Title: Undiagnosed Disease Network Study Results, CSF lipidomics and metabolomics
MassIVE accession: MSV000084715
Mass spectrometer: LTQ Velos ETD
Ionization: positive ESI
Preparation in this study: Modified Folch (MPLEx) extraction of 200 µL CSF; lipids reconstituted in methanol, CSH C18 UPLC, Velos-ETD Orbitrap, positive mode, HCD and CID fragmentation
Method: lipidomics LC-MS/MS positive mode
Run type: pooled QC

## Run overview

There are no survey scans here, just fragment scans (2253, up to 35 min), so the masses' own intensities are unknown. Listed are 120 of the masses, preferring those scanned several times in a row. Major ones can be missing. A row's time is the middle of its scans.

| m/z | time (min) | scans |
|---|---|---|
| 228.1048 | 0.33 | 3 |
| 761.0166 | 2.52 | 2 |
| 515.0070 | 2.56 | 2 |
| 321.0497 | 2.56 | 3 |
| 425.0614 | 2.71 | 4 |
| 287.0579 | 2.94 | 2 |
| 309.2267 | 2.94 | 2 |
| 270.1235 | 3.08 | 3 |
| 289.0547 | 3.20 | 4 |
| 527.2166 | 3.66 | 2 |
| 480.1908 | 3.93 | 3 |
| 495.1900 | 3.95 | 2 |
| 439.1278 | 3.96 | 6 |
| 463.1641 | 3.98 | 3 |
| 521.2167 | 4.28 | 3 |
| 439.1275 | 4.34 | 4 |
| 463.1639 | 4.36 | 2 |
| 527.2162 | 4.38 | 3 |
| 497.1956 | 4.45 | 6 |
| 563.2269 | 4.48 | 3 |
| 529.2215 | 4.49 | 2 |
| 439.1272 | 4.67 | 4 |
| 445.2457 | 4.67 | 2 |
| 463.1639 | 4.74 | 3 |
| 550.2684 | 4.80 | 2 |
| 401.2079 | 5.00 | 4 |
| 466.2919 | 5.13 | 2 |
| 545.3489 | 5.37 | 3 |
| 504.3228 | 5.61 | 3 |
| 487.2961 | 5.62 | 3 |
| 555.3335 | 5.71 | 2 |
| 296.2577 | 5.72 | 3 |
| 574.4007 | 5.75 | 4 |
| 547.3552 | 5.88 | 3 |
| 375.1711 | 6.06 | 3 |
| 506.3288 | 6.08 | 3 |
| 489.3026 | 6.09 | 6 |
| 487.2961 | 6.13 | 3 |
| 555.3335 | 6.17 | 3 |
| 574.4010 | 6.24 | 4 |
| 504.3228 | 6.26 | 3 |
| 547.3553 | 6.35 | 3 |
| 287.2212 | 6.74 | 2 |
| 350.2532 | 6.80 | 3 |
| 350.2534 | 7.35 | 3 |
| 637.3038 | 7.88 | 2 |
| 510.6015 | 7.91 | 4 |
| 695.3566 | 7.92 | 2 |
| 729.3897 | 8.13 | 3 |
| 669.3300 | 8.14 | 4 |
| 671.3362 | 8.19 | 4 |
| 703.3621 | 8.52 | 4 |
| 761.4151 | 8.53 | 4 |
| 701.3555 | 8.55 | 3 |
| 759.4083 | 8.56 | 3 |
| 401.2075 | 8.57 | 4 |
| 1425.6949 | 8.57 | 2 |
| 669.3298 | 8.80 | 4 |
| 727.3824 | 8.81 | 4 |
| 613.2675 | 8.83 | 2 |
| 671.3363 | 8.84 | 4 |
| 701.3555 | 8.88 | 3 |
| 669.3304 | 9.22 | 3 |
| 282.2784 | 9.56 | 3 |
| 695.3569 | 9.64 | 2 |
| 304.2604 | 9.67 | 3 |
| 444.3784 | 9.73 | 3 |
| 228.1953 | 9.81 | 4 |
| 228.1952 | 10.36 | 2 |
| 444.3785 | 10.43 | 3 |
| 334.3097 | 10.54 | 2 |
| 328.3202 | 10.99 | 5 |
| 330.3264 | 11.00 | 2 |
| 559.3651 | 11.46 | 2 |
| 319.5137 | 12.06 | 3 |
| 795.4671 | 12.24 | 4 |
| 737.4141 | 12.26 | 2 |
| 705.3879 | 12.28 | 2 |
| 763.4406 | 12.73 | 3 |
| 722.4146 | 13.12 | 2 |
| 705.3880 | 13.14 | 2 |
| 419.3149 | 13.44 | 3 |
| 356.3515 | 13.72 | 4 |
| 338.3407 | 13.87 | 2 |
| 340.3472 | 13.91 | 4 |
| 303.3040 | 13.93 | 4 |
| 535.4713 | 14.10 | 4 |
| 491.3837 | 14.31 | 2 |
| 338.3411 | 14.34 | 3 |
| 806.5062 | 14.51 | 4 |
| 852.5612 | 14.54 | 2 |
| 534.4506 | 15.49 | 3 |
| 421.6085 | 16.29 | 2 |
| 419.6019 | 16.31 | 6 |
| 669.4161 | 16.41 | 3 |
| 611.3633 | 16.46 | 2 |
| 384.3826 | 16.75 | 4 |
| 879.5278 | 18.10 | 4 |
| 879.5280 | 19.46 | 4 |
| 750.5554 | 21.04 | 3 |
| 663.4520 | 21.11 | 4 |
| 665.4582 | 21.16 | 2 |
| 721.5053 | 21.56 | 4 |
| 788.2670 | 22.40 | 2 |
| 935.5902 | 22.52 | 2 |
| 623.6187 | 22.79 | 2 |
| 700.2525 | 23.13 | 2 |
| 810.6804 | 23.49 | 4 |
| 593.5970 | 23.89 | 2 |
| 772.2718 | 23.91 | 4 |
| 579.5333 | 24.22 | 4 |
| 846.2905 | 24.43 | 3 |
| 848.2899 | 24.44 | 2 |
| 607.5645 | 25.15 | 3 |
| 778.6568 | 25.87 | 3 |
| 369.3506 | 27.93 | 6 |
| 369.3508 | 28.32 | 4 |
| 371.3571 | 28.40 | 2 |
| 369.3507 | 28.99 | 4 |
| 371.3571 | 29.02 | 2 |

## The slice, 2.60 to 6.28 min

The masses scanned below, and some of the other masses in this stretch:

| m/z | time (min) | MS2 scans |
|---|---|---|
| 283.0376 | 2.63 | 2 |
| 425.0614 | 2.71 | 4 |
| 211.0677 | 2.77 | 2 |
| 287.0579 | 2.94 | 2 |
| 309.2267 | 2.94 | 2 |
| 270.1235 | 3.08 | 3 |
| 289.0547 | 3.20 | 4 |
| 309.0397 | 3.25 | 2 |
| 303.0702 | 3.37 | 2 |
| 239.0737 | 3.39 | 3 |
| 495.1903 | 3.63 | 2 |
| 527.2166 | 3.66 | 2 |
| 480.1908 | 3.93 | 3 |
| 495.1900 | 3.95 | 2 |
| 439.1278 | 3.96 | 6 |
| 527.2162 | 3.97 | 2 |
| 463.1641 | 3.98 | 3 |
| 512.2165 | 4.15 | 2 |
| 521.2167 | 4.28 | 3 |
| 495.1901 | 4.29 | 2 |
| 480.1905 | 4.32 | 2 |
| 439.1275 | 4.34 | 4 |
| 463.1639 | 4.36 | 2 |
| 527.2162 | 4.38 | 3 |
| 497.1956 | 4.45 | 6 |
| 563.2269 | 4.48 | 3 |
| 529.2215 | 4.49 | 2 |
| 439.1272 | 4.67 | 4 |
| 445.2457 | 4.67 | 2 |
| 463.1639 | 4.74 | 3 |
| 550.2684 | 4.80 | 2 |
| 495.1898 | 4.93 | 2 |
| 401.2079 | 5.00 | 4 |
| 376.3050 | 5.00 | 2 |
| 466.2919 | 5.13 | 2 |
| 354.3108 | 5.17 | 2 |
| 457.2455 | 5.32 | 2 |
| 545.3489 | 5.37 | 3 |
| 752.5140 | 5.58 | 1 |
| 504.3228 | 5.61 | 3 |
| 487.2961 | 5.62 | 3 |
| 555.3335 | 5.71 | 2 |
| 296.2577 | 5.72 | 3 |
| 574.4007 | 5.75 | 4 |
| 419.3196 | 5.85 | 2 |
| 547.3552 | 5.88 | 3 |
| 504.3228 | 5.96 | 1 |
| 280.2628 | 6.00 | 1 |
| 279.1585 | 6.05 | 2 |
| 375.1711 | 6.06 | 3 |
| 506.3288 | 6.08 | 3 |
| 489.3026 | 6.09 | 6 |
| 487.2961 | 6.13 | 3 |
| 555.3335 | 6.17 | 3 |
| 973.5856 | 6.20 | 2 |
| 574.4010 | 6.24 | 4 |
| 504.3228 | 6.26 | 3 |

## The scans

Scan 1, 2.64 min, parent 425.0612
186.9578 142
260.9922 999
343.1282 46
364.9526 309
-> Tentative composition C14H19Cl2N4O7+. Confidence 0.66.
Peak formulas, by exact mass:
- 186.9578: C5HCl2N4+
- 260.9922: C7H11Cl2O6+ (C7H8N4O lost)

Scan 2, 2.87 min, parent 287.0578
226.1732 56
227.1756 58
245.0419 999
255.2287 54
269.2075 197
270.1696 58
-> Tentative composition C15H12ClN2O2+. Much of the strong signal is not assigned to this ion.

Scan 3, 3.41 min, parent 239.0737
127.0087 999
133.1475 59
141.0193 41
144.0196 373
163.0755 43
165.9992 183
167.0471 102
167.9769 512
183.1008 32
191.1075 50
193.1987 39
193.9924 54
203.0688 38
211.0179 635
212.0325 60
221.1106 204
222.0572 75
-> Composition C10H9F2N4O+; not identified further. A better scan would help confirm this. Much of the strong signal is not assigned to this ion.

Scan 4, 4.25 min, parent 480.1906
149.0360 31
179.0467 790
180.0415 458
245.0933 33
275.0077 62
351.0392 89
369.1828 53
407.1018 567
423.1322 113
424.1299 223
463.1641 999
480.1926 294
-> Neutral losses: NH3 to 463.1641, C4H8 to 424.1299. No formula scored well. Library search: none.

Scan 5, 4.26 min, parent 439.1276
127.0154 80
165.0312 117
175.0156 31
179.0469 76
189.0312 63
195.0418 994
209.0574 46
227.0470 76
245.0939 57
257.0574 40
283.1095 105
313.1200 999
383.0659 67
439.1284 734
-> Ranked ion formulas (unconfirmed): C17H29O9P2+ 0.15. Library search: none.

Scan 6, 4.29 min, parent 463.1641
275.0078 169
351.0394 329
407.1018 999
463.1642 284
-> Neutral losses: C4H8 to 407.1018. Ranked ion formulas (unconfirmed): C20H33O8P2+ 0.17. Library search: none.

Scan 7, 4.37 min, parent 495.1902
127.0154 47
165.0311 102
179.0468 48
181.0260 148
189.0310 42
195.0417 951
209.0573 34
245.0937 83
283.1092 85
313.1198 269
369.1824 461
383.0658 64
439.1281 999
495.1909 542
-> Neutral losses: C4H8 to 439.1281. Ranked ion formulas (unconfirmed): C21H37O9P2+ 0.55. If right, neutral C21H36O9P2, [M+H]+. Assuming C21H37O9P2+: fragments: 439.1281 C17H29O9P2+, 383.0658 C13H21O9P2+, 369.1824 C19H30O5P+, 313.1198 C15H22O5P+, 283.1092 C14H20O4P+, 245.0937 C11H18O4P+, 195.0417 C6H12O5P+, 189.0310 C7H10O4P+, 181.0260 C5H10O5P+, 179.0468 C6H12O4P+, 165.0311 C5H10O4P+, 127.0154 C2H8O4P+. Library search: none.

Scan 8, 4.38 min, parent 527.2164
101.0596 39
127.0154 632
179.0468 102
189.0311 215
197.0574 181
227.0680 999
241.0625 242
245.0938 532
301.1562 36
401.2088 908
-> Ion C22H41O10P2+, likely [M+H]+ of C22H40O10P2; structure open. Confidence 0.81.
Possible structures for C22H40O10P2 [M+H]+ (probability):
- COP(=O)(OC)OCC(CO)(CO)COP(=O)(OC)Oc1ccc(C(C)(C)C)cc1C(C)(C)C (in silico): 0.14
- other: 0.86
Peak formulas, by exact mass:
- 127.0154: C2H8O4P+
- 179.0468: C6H12O4P+
- 189.0311: C7H10O4P+
- 197.0574: C6H14O5P+
- 227.0680: C7H16O6P+
- 241.0625: C11H14O4P+
- 245.0938: C11H18O4P+
- 401.2088: C20H34O6P+ (C2H7O4P lost)

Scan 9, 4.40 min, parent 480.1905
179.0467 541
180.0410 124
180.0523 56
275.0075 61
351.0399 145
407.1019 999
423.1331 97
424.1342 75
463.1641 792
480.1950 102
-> Neutral losses: NH3 to 463.1641. No formula scored well. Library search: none.

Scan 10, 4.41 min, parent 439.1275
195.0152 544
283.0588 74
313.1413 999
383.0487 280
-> Ranked ion formulas (unconfirmed): C18H23N4O7S+ 0.09. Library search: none.

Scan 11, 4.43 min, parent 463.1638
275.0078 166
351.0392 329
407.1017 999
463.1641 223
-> Neutral losses: C4H8 to 407.1017. Ranked ion formulas (unconfirmed): C20H33O8P2+ 0.34. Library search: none.

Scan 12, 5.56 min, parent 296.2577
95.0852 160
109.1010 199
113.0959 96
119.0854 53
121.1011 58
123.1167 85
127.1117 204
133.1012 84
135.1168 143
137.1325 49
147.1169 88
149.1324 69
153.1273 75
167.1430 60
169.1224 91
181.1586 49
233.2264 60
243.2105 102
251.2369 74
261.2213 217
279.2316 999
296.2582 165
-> Composition C18H34NO2+; not identified further. Confidence 0.99.
Peak formulas, by exact mass:
- 95.0852: C7H11+
- 109.1010: C8H13+ (C10H21NO2 lost)
- 113.0959: C7H13O+ (C11H21NO lost)
- 119.0854: C9H11+
- 121.1011: C9H13+ (C9H21NO2 lost)
- 123.1167: C9H15+ (C9H19NO2 lost)
- 127.1117: C8H15O+ (C10H19NO lost)
- 133.1012: C10H13+
- 135.1168: C10H15+ (C8H19NO2 lost)
- 137.1325: C10H17+ (C8H17NO2 lost)
- 147.1169: C11H15+
- 149.1324: C11H17+ (C7H17NO2 lost)
- 153.1273: C10H17O+ (C8H17NO lost)
- 167.1430: C11H19O+ (C7H15NO lost)
- 169.1224: C10H17O2+ (C8H17N lost)
- 181.1586: C12H21O+ (C6H13NO lost)
- 233.2264: C17H29+ (CH5NO2 lost)
- 243.2105: C18H27+ (2 H2O + NH3 lost)
- 251.2369: C17H31O+ (CH3NO lost)
- 261.2213: C18H29O+ (H2O + NH3 lost)
- 279.2316: C18H31O2+ (NH3 lost)
- 296.2582: C18H34NO2+ precursor

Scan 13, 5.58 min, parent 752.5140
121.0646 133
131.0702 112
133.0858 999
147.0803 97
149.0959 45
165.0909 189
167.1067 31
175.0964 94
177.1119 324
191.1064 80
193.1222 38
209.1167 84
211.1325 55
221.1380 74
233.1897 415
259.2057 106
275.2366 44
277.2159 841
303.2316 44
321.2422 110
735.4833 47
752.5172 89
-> Ion C38H74NO13+, likely [M+NH4]+ of C38H70O13; structure open. Confidence 0.98.
Possible structures for C38H70O13 [M+NH4]+ (probability):
- CC(C)(C)CC(C)(C)c1ccc(OCCOCCOCCOCCOCCOCCOCCOCCOCCOCCOCCOCCO)cc1: 0.48
- CCCCCCCCc1ccc(OCCOCCOCCOCCOCCOCCOCCOCCOCCOCCOCCOCCO)cc1: 0.12
- other: 0.40
Peak formulas, by exact mass:
- 121.0646: C8H9O+
- 131.0702: C6H11O3+
- 133.0858: C6H13O3+
- 147.0803: C10H11O+
- 149.0959: C10H13O+
- 165.0909: C10H13O2+
- 175.0964: C8H15O4+
- 177.1119: C8H17O4+
- 191.1064: C12H15O2+
- 209.1167: C12H17O3+
- 211.1325: C12H19O3+
- 221.1380: C10H21O5+
- 233.1897: C16H25O+
- 259.2057: C18H27O+
- 275.2366: C19H31O+
- 277.2159: C18H29O2+
- 303.2316: C20H31O2+
- 321.2422: C20H33O3+
- 752.5172: C38H74NO13+ precursor

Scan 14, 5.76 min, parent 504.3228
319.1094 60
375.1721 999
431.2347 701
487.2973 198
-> Tentative composition C29H47NO4P+. Confidence 0.59.
Possible structures for C29H43O4P [M+NH4]+ (probability):
- CC(C)(C)c1cc2c(c(C(C)(C)C)c1)OP(=O)(O)Oc1c(cc(C(C)(C)C)cc1C(C)(C)C)C2: 0.47
- other: 0.53
Peak formulas, by exact mass:
- 319.1094: C17H20O4P+ (C12H27N lost)
- 375.1721: C21H28O4P+ (C8H19N lost)
- 431.2347: C25H36O4P+ (C4H11N lost)
- 487.2973: C29H44O4P+ (NH3 lost)

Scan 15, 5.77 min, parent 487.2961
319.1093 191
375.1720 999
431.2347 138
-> Tentatively CC(C)(C)c1cc2c(c(C(C)(C)C)c1)OP(=O)(O)Oc1c(cc(C(C)(C)C)cc1C(C)(C)C)C2 (C29H43O4P, [M+H]+). Confidence 0.54.
Possible structures for C29H43O4P [M+H]+ (probability):
- CC(C)(C)c1cc2c(c(C(C)(C)C)c1)OP(=O)(O)Oc1c(cc(C(C)(C)C)cc1C(C)(C)C)C2: 0.54
- CC(C)(C)c1ccc2c(C(C)(C)C)c1Cc1c(C(C)(C)C)ccc(c1C(C)(C)C)OP(=O)(O)O2: 0.04
- COP1(=O)Oc2c(cc(C(C)(C)C)cc2C(C)(C)C)-c2cc(C(C)(C)C)cc(C(C)(C)C)c2O1: 0.04
- CC(C)(C)c1cc2c(c(C(C)(C)C)c1)Cc1c(cc(C(C)(C)C)cc1C(C)(C)C)OP(=O)(O)O2: 0.04
- other: 0.34
Peak formulas, by exact mass:
- 319.1093: C17H20O4P+ (C12H24 lost)
- 375.1720: C21H28O4P+ (C8H16 lost)
- 431.2347: C25H36O4P+ (C4H8 lost)

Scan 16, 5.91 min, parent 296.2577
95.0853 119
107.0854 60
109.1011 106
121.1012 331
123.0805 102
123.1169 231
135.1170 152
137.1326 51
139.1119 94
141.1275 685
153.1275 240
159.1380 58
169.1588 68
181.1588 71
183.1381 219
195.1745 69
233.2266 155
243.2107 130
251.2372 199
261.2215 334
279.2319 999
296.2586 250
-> Composition C18H34NO2+; not identified further. Confidence 0.99.
Peak formulas, by exact mass:
- 95.0853: C7H11+
- 107.0854: C8H11+ (C10H23NO2 lost)
- 109.1011: C8H13+ (C10H21NO2 lost)
- 121.1012: C9H13+ (C9H21NO2 lost)
- 123.0805: C8H11O+ (C10H23NO lost)
- 123.1169: C9H15+ (C9H19NO2 lost)
- 135.1170: C10H15+ (C8H19NO2 lost)
- 137.1326: C10H17+ (C8H17NO2 lost)
- 139.1119: C9H15O+ (C9H19NO lost)
- 141.1275: C9H17O+ (C9H17NO lost)
- 153.1275: C10H17O+ (C8H17NO lost)
- 159.1380: C9H19O2+ (C9H15N lost)
- 169.1588: C11H21O+ (C7H13NO lost)
- 181.1588: C12H21O+ (C6H13NO lost)
- 183.1381: C11H19O2+ (C7H15N lost)
- 195.1745: C13H23O+ (C5H11NO lost)
- 233.2266: C17H29+ (CH5NO2 lost)
- 243.2107: C18H27+ (2 H2O + NH3 lost)
- 251.2372: C17H31O+ (CH3NO lost)
- 261.2215: C18H29O+ (H2O + NH3 lost)
- 279.2319: C18H31O2+ (NH3 lost)
- 296.2586: C18H34NO2+ precursor

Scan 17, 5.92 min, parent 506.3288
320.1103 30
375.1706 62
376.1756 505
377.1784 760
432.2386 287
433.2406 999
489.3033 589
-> Tentative composition C29H47NO4P+. The selected precursor is its M+2 isotope peak.

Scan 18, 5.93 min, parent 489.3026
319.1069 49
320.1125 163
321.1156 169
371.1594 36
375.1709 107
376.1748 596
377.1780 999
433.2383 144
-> Tentative composition C29H44O4P+. The selected precursor is its M+2 isotope peak.

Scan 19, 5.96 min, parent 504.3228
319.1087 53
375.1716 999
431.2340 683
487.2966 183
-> Tentative composition C29H47NO4P+. Confidence 0.59.
Possible structures for C29H43O4P [M+NH4]+ (probability):
- CC(C)(C)c1cc2c(c(C(C)(C)C)c1)OP(=O)(O)Oc1c(cc(C(C)(C)C)cc1C(C)(C)C)C2: 0.47
- other: 0.53
Peak formulas, by exact mass:
- 319.1087: C17H20O4P+ (C12H27N lost)
- 375.1716: C21H28O4P+ (C8H19N lost)
- 431.2340: C25H36O4P+ (C4H11N lost)
- 487.2966: C29H44O4P+ (NH3 lost)

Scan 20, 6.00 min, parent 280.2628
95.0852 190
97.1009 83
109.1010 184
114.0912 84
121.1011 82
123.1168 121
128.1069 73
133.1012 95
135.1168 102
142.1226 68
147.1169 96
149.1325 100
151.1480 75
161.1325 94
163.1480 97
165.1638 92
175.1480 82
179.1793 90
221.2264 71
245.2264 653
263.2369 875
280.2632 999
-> Composition C18H34NO+; not identified further. Confidence 1.00.
Peak formulas, by exact mass:
- 95.0852: C7H11+ (C11H23NO lost)
- 97.1009: C7H13+ (C11H21NO lost)
- 109.1010: C8H13+ (C10H21NO lost)
- 114.0912: C6H12NO+ (C12H22 lost)
- 121.1011: C9H13+ (C9H21NO lost)
- 123.1168: C9H15+ (C9H19NO lost)
- 128.1069: C7H14NO+ (C11H20 lost)
- 133.1012: C10H13+
- 135.1168: C10H15+ (C8H19NO lost)
- 142.1226: C8H16NO+ (C10H18 lost)
- 147.1169: C11H15+
- 149.1325: C11H17+ (C7H17NO lost)
- 151.1480: C11H19+ (C7H15NO lost)
- 163.1480: C12H19+ (C6H15NO lost)
- 165.1638: C12H21+ (C6H13NO lost)
- 179.1793: C13H23+ (C5H11NO lost)
- 221.2264: C16H29+ (C2H5NO lost)
- 245.2264: C18H29+ (H2O + NH3 lost)
- 263.2369: C18H31O+ (NH3 lost)
- 280.2632: C18H34NO+ precursor

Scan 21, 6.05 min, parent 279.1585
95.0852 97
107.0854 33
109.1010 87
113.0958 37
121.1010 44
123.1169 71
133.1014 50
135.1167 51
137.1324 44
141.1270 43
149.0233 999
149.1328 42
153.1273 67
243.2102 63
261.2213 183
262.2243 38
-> Ion C16H23O4+, likely [M+H]+ of C16H22O4; structure open. Confidence 0.90.
Peak formulas, by exact mass:
- 95.0852: C7H11+ (C9H12O4 lost)
- 109.1010: C8H13+ (C8H10O4 lost)
- 121.1010: C9H13+ (C7H10O4 lost)
- 123.1169: C9H15+ (C7H8O4 lost)
- 133.1014: C10H13+ (C6H10O4 lost)
- 135.1167: C10H15+ (C6H8O4 lost)
- 137.1324: C10H17+ (C6H6O4 lost)
- 141.1270: C9H17O+ (C7H6O3 lost)
- 149.0233: C8H5O3+ (C8H18O lost)
- 149.1328: C11H17+ (C5H6O4 lost)
- 153.1273: C10H17O+ (C6H6O3 lost)

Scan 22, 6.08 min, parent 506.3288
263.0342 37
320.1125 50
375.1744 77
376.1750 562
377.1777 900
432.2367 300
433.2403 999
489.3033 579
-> Tentative composition C29H47NO4P+. The selected precursor is its M+2 isotope peak.

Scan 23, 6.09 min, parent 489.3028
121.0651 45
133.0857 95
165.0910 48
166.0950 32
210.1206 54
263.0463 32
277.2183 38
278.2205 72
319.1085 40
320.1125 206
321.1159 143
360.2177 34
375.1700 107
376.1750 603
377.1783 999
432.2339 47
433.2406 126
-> Tentative composition C29H44O4P+. The selected precursor is its M+2 isotope peak.

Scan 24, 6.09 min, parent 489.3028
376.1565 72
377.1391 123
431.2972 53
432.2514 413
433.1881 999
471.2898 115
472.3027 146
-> Tentative composition C29H44O4P+. The selected precursor is its M+2 isotope peak.

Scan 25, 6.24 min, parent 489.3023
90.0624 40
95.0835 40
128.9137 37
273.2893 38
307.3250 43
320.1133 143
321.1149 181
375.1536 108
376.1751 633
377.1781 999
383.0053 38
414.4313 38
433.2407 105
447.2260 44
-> Tentative composition C29H44O4P+. The selected precursor is its M+2 isotope peak.

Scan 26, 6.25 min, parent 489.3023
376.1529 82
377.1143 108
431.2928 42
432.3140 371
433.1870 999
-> Tentative composition C29H44O4P+. The selected precursor is its M+2 isotope peak.

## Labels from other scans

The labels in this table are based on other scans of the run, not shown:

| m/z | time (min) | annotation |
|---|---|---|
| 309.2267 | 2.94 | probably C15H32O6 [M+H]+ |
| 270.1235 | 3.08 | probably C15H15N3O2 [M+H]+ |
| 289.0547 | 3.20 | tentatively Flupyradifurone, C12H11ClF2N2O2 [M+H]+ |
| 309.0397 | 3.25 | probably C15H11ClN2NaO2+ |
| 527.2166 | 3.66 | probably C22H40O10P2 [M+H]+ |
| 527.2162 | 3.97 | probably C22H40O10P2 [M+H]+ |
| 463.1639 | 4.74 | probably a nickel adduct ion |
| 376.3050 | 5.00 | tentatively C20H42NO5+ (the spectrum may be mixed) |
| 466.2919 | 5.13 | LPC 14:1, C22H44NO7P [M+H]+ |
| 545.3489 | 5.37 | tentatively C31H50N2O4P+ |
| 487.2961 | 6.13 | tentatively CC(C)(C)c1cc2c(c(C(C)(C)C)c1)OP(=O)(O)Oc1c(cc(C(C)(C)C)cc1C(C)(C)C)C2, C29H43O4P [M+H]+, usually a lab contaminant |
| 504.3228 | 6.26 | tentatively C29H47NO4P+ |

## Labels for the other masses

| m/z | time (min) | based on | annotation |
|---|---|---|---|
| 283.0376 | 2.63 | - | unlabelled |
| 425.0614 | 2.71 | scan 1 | tentatively C14H19Cl2N4O7+ |
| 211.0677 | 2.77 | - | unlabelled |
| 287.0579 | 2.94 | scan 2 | tentatively C15H12ClN2O2+ (the spectrum may be mixed) |
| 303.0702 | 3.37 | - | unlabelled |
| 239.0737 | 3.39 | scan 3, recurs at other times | probably C10H9F2N4O+ (the spectrum may be mixed) (perhaps background, or a peak's tail) |
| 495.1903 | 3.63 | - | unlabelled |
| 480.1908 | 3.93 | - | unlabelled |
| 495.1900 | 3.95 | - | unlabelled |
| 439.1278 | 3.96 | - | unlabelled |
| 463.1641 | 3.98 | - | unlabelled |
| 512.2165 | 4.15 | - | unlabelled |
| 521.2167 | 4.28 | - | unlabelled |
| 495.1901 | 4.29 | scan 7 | unlabelled |
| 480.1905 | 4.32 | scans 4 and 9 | unlabelled |
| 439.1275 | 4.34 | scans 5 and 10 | unlabelled |
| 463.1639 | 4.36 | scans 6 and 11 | unlabelled |
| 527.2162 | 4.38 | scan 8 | probably C22H40O10P2 [M+H]+ |
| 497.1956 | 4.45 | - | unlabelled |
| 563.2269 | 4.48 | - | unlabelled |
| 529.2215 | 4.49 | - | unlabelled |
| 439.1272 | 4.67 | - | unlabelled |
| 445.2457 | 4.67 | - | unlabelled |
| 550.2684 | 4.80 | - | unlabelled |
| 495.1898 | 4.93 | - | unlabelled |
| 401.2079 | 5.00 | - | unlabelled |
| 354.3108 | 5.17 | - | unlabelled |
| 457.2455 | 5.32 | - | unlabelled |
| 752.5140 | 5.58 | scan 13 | probably C38H70O13 [M+NH4]+ |
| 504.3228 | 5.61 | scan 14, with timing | probably [M+NH4]+ of the molecule that gives 487.2961 (C29H43O4P), usually a lab contaminant |
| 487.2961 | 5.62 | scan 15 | tentatively CC(C)(C)c1cc2c(c(C(C)(C)C)c1)OP(=O)(O)Oc1c(cc(C(C)(C)C)cc1C(C)(C)C)C2, C29H43O4P [M+H]+, usually a lab contaminant |
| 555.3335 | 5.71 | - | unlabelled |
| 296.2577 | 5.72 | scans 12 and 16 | C18H34NO2+ |
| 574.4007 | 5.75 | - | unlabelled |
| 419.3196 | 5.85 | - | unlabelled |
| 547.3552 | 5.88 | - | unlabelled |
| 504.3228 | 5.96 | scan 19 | tentatively C29H47NO4P+ |
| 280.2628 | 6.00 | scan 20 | C18H34NO+ |
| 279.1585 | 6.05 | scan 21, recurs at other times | probably C16H22O4 [M+H]+ (perhaps background, or a peak's tail) |
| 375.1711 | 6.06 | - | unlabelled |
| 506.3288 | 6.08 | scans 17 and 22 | perhaps an isotope peak of C29H47NO4P+ |
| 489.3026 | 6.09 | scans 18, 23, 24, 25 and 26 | perhaps an isotope peak of C29H44O4P+ |
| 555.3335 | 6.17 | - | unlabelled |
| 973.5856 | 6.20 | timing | probably [2M+H]+ of the molecule that gives 487.2961 (C29H43O4P), usually a lab contaminant |
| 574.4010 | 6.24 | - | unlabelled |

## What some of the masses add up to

- At 5.62 min, 2 masses probably come from one molecule, tentatively CC(C)(C)c1cc2c(c(C(C)(C)C)c1)OP(=O)(O)Oc1c(cc(C(C)(C)C)cc1C(C)(C)C)C2 (C29H43O4P), usually a lab contaminant: 487.2961 [M+H]+ and 504.3228 [M+NH4]+.
- At 6.13 min, 2 masses probably come from one molecule, tentatively CC(C)(C)c1cc2c(c(C(C)(C)C)c1)OP(=O)(O)Oc1c(cc(C(C)(C)C)cc1C(C)(C)C)C2 (C29H43O4P), usually a lab contaminant: 487.2961 [M+H]+ and 973.5856 [2M+H]+.